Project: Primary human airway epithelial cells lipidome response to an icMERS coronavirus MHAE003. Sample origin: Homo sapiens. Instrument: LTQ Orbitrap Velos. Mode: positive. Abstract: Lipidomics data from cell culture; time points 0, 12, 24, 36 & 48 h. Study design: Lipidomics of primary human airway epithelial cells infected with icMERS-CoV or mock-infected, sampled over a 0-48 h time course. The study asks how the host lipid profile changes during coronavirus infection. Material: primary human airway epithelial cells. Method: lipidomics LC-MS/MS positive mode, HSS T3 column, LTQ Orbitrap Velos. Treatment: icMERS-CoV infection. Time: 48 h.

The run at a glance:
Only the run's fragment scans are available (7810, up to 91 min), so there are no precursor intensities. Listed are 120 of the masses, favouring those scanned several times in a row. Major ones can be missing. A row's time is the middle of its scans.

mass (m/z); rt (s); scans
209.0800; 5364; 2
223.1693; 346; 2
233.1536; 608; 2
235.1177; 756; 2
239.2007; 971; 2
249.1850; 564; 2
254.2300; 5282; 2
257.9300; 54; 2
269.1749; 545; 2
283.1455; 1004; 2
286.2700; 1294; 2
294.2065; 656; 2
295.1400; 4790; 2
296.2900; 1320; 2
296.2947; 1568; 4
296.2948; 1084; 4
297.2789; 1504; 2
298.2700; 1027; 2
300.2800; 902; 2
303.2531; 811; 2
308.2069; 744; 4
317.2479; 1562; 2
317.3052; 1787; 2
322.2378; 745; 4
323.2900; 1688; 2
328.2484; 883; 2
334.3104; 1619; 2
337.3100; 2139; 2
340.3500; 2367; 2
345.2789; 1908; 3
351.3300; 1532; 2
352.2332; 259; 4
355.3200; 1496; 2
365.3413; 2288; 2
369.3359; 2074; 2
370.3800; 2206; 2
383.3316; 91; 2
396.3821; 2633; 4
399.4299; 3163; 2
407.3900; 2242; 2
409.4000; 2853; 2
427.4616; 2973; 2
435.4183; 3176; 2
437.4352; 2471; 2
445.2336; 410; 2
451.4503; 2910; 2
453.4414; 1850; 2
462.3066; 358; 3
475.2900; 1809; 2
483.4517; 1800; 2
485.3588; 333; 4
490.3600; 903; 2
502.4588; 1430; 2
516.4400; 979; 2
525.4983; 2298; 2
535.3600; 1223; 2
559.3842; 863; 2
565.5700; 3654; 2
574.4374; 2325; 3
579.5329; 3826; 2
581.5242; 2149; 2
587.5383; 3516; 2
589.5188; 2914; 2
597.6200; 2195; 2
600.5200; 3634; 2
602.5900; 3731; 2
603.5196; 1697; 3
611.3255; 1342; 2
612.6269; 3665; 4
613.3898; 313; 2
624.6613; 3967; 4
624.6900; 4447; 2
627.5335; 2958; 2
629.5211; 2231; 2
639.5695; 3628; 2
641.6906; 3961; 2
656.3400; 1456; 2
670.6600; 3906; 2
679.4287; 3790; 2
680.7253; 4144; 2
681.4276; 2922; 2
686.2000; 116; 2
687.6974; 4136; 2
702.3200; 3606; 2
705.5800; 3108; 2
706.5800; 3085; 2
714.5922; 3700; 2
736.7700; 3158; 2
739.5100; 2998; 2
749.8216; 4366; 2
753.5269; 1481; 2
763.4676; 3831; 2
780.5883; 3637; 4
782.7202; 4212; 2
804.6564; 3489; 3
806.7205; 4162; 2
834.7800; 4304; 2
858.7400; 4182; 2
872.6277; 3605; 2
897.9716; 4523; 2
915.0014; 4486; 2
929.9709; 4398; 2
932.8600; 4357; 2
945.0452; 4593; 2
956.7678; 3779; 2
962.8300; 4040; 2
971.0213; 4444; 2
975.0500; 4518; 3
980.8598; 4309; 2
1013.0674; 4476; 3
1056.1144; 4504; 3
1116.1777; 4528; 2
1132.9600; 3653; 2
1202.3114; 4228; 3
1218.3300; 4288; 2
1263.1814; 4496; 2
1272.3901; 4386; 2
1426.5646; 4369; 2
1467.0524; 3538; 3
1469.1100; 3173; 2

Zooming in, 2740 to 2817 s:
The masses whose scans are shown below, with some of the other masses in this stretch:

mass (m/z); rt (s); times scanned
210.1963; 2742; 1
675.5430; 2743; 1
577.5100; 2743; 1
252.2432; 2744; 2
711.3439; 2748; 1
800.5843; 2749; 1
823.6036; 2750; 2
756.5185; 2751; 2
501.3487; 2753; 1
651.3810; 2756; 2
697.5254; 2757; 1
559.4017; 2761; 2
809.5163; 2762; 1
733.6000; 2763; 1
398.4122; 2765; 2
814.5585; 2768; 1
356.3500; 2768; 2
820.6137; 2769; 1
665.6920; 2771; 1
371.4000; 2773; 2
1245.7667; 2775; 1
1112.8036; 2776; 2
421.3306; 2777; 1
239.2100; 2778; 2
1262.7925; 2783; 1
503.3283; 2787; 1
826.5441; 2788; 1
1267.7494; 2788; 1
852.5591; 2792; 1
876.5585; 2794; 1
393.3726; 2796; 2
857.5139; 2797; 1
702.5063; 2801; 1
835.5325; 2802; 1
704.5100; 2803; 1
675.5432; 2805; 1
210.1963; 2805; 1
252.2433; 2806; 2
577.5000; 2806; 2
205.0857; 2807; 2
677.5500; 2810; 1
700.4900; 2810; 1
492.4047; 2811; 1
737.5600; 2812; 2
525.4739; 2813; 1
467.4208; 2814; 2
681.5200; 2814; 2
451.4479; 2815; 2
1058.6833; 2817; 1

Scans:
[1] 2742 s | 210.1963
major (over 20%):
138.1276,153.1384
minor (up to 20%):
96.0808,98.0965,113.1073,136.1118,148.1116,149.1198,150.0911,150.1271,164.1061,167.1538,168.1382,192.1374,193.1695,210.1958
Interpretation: Likely formula C12H23N3 ([M+H]+, ion C12H24N3+). Estimated probability 0.85.
Peak assignments:
- 96.0808 C6H10N+
- 98.0965 C6H12N+
- 113.1073 C6H13N2+ loss of C6H11N
- 138.1276 C9H16N+ loss of C3H8N2
- 153.1384 C9H17N2+ loss of C3H7N
- 193.1695 C12H21N2+ loss of NH3
- 210.1958 precursor

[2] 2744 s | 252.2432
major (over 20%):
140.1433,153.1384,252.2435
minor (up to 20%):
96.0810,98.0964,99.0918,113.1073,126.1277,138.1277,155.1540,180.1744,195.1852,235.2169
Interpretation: Likely formula C15H29N3 ([M+H]+, ion C15H30N3+). Estimated probability 0.98.
Peak assignments:
- 98.0964 C6H12N+
- 138.1277 C9H16N+
- 140.1433 C9H18N+
- 153.1384 C9H17N2+ loss of C6H13N
- 155.1540 C9H19N2+ loss of C6H11N
- 180.1744 C12H22N+ loss of C3H8N2
- 195.1852 C12H23N2+ loss of C3H7N
- 252.2435 precursor

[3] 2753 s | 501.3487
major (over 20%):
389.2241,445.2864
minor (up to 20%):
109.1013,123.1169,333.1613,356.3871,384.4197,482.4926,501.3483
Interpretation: Likely formula C31H49O3P ([M+H]+, ion C31H50O3P+). Estimated probability 0.97.
Peak assignments:
- 333.1613 C19H26O3P+
- 389.2241 C23H34O3P+
- 445.2864 C27H42O3P+ loss of C4H8
- 501.3483 precursor

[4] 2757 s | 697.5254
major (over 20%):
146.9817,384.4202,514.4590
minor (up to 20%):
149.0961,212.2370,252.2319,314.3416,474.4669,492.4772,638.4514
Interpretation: Lipid SM 32:1;O2 (C37H75N2O6P, [M+Na]+); chains and positions are not fixed. Estimated probability 0.95.
Peak assignments:
- 146.9817 C2H5NaO4P+
- 384.4202 C25H54NO+
- 638.4514 C34H66NNaO6P+ loss of C3H9N

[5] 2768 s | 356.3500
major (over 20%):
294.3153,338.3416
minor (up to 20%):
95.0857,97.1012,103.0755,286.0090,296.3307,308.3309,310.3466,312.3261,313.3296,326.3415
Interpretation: Likely formula C22H45NO2 ([M+H]+, ion C22H46NO2+). Estimated probability 0.90.
Peak assignments:
- 294.3153 C20H40N+ loss of C2H6O2
- 310.3466 C21H44N+ loss of CH2O2
- 326.3415 C21H44NO+ loss of CH2O
- 338.3416 C22H44NO+ loss of H2O
Possible structures for C22H45NO2 [M+H]+ (probability):
- n-oleyldiethanolamine, CCCCCCCCC=CCCCCCCCCN(CCO)CCO: 12%
- other: 88%

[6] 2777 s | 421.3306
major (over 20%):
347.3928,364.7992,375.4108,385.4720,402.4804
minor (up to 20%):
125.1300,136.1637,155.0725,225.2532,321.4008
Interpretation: Tentative composition C26H45O4+.

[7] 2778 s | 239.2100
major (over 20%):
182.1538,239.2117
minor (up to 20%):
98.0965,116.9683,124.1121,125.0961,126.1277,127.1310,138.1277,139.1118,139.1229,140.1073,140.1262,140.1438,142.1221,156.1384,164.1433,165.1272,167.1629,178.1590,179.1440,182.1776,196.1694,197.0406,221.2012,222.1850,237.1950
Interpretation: Likely formula C14H26N2O ([M+H]+, ion C14H27N2O+). Estimated probability 0.72.
Peak assignments:
- 98.0965 C6H12N+
- 124.1121 C8H14N+
- 125.0961 C8H13O+
- 126.1277 C8H16N+
- 138.1277 C9H16N+
- 139.1118 C9H15O+
- 139.1229 C8H15N2+
- 164.1433 C11H18N+ loss of C3H9NO
- 178.1590 C12H20N+ loss of C2H7NO
- 182.1538 C11H20NO+ loss of C3H7N
- 196.1694 C12H22NO+ loss of C2H5N
- 221.2012 C14H25N2+ loss of H2O
- 222.1850 C14H24NO+ loss of NH3
- 239.2117 precursor

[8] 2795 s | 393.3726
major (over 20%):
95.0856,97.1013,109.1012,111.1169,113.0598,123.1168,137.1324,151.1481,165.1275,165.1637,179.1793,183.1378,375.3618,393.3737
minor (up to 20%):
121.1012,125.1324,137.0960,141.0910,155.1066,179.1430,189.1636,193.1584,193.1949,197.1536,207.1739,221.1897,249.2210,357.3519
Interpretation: Tentative composition C26H49O2+. Estimated probability 0.82.
Peak assignments:
- 95.0856 C7H11+
- 97.1013 C7H13+
- 109.1012 C8H13+
- 111.1169 C8H15+
- 113.0598 C6H9O2+
- 121.1012 C9H13+
- 123.1168 C9H15+
- 125.1324 C9H17+
- 137.0960 C9H13O+
- 137.1324 C10H17+
- 141.0910 C8H13O2+
- 151.1481 C11H19+
- 155.1066 C9H15O2+
- 165.1275 C11H17O+
- 165.1637 C12H21+
- 179.1430 C12H19O+
- 179.1793 C13H23+
- 183.1378 C11H19O2+
- 189.1636 C14H21+
- 193.1584 C13H21O+
- 193.1949 C14H25+
- 197.1536 C12H21O2+
- 207.1739 C14H23O+
- 221.1897 C15H25O+
- 249.2210 C17H29O+
- 357.3519 C26H45+ loss of 2 H2O
- 375.3618 C26H47O+ loss of H2O
- 393.3737 precursor

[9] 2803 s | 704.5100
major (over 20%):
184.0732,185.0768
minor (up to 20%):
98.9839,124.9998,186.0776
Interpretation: Formula candidates: C33H76N3O8P2+, score 0.09. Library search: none.

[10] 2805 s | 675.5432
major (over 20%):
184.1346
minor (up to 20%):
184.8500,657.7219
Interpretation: Tentative composition C37H76N2O6P+. A better scan would help confirm this.

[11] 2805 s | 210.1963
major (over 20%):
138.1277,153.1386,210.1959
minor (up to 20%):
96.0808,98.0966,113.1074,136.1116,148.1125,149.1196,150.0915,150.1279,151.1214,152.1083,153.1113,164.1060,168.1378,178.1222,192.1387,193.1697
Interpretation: Likely formula C12H23N3 ([M+H]+, ion C12H24N3+). Estimated probability 0.85.
Peak assignments:
- 98.0966 C6H12N+
- 113.1074 C6H13N2+ loss of C6H11N
- 138.1277 C9H16N+ loss of C3H8N2
- 153.1386 C9H17N2+ loss of C3H7N
- 193.1697 C12H21N2+ loss of NH3
- 210.1959 precursor

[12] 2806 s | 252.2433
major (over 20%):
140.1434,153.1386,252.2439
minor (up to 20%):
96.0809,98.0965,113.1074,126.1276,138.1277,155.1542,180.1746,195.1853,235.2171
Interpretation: Likely formula C15H29N3 ([M+H]+, ion C15H30N3+). Estimated probability 0.98.
Peak assignments:
- 98.0965 C6H12N+
- 138.1277 C9H16N+
- 140.1434 C9H18N+
- 153.1386 C9H17N2+ loss of C6H13N
- 155.1542 C9H19N2+ loss of C6H11N
- 180.1746 C12H22N+ loss of C3H8N2
- 195.1853 C12H23N2+ loss of C3H7N
- 252.2439 precursor

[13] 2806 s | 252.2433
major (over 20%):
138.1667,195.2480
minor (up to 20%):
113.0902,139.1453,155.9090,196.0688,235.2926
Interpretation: The ion is C15H30N3+. A better scan would help confirm this. Some main peaks are unassigned, so the spectrum may be mixed.

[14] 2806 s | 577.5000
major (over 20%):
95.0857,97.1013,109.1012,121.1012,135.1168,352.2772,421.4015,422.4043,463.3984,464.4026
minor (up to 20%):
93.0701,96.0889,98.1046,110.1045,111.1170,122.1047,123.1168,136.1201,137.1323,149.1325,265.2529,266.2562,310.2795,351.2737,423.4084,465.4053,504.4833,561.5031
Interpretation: Small ions: 149.1325 C11H17+, 137.1323 C10H17+, 135.1168 C10H15+, 123.1168 C9H15+, 121.1012 C9H13+, 111.1170 C8H15+, 109.1012 C8H13+, 97.1013 C7H13+, 95.0857 C7H11+, 93.0701 C7H9+. No confident formula. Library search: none.

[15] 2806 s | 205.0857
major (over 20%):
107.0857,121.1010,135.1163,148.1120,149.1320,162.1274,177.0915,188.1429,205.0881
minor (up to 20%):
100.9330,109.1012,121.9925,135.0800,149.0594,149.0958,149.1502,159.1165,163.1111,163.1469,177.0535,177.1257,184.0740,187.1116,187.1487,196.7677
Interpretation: Tentative composition C12H13O3+. This spectrum alone may not be enough to confirm it.

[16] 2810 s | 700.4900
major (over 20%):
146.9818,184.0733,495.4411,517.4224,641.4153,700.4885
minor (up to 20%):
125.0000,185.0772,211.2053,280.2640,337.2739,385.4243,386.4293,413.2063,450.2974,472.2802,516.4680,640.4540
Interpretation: C36H72NO8P, [M+Na]+: PC 14:0_14:0 or an isomer (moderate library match).
Peak assignments:
- 146.9818 C2H5NaO4P+
- 211.2053 C14H27O+
- 413.2063 C19H35NaO6P+
- 472.2802 C22H44NNaO6P+
- 641.4153 C33H63NaO8P+ loss of C3H9N
- 700.4885 precursor

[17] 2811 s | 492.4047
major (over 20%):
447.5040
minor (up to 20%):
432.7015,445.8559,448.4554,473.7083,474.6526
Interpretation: Tentative composition C30H54NO4+. A better scan would help confirm this. Some main peaks are unassigned, so the spectrum may be mixed.

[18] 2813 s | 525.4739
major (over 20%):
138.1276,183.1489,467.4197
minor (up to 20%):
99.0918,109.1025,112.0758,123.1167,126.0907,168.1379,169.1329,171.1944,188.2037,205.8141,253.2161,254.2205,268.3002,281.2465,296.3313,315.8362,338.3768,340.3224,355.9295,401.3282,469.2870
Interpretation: Small ions: 138.1276 C9H16N+, 123.1167 C9H15+, 99.0918 C5H11N2+. Formula candidates: C30H61N4O3+, score 0.11. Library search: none.

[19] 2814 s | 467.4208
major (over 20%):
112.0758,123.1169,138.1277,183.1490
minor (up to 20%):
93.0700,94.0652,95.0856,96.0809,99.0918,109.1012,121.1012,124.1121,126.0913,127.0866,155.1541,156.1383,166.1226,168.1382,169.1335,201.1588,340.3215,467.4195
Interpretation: Likely formula C28H54N2O3 ([M+H]+, ion C28H55N2O3+). Estimated probability 0.86.
Peak assignments:
- 96.0809 C6H10N+
- 99.0918 C5H11N2+
- 112.0758 C6H10NO+
- 121.1012 C9H13+
- 123.1169 C9H15+
- 124.1121 C8H14N+
- 126.0913 C7H12NO+
- 127.0866 C6H11N2O+
- 138.1277 C9H16N+
- 155.1541 C9H19N2+
- 168.1382 C10H18NO+
- 169.1335 C9H17N2O+
- 183.1490 C10H19N2O+
- 467.4195 precursor

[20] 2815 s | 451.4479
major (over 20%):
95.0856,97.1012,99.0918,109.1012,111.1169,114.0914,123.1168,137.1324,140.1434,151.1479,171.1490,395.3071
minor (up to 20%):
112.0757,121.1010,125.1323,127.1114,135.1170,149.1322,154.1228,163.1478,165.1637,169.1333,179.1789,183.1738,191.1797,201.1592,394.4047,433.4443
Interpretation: Small ions: 165.1637 C12H21+, 163.1478 C12H19+, 151.1479 C11H19+, 149.1322 C11H17+, 140.1434 C9H18N+, 137.1324 C10H17+, 135.1170 C10H15+, 125.1323 C9H17+, 123.1168 C9H15+, 121.1010 C9H13+, 111.1169 C8H15+, 109.1012 C8H13+, 99.0918 C5H11N2+, 97.1012 C7H13+, 95.0856 C7H11+. No confident formula. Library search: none.

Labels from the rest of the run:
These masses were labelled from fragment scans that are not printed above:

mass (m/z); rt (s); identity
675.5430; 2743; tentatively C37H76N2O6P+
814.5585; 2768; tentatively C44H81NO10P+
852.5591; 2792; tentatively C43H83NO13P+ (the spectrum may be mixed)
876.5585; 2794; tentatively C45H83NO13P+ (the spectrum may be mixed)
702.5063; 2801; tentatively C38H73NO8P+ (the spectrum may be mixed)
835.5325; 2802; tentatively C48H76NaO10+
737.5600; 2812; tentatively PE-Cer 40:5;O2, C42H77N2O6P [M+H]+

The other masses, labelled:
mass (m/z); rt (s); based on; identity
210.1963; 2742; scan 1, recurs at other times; probably C12H23N3 [M+H]+ (perhaps background, or a peak's tail)
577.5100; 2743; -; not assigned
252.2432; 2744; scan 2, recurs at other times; probably C15H29N3 [M+H]+ (perhaps background, or a peak's tail)
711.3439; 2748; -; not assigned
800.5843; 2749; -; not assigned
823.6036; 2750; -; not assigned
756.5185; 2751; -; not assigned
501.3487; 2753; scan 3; probably C31H49O3P [M+H]+
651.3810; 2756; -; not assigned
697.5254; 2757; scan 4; SM 32:1;O2, C37H75N2O6P [M+Na]+
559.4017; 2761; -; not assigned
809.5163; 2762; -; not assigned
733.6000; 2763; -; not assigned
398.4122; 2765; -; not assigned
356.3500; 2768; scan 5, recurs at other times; probably C22H45NO2 [M+H]+ (perhaps background, or a peak's tail)
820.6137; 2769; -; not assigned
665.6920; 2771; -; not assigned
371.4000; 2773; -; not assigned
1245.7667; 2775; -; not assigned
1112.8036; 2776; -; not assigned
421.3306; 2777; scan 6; tentatively C26H45O4+
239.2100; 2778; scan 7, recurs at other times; probably C14H26N2O [M+H]+ (perhaps background, or a peak's tail)
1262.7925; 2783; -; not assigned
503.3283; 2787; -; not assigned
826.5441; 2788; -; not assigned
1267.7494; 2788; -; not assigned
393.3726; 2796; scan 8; tentatively C26H49O2+
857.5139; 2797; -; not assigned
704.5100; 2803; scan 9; not assigned
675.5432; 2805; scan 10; tentatively C37H76N2O6P+
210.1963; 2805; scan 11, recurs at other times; probably C12H23N3 [M+H]+ (perhaps background, or a peak's tail)
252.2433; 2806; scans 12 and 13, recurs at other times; probably C15H29N3 [M+H]+ (perhaps background, or a peak's tail)
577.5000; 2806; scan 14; not assigned
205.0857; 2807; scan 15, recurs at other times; tentatively C12H13O3+ (perhaps background, or a peak's tail)
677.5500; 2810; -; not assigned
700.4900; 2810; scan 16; tentatively PC 14:0_14:0 or an isomer, C36H72NO8P [M+Na]+
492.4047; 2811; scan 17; tentatively C30H54NO4+ (the spectrum may be mixed)
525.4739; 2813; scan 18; not assigned
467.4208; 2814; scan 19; probably C28H54N2O3 [M+H]+
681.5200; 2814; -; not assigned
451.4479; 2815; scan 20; not assigned
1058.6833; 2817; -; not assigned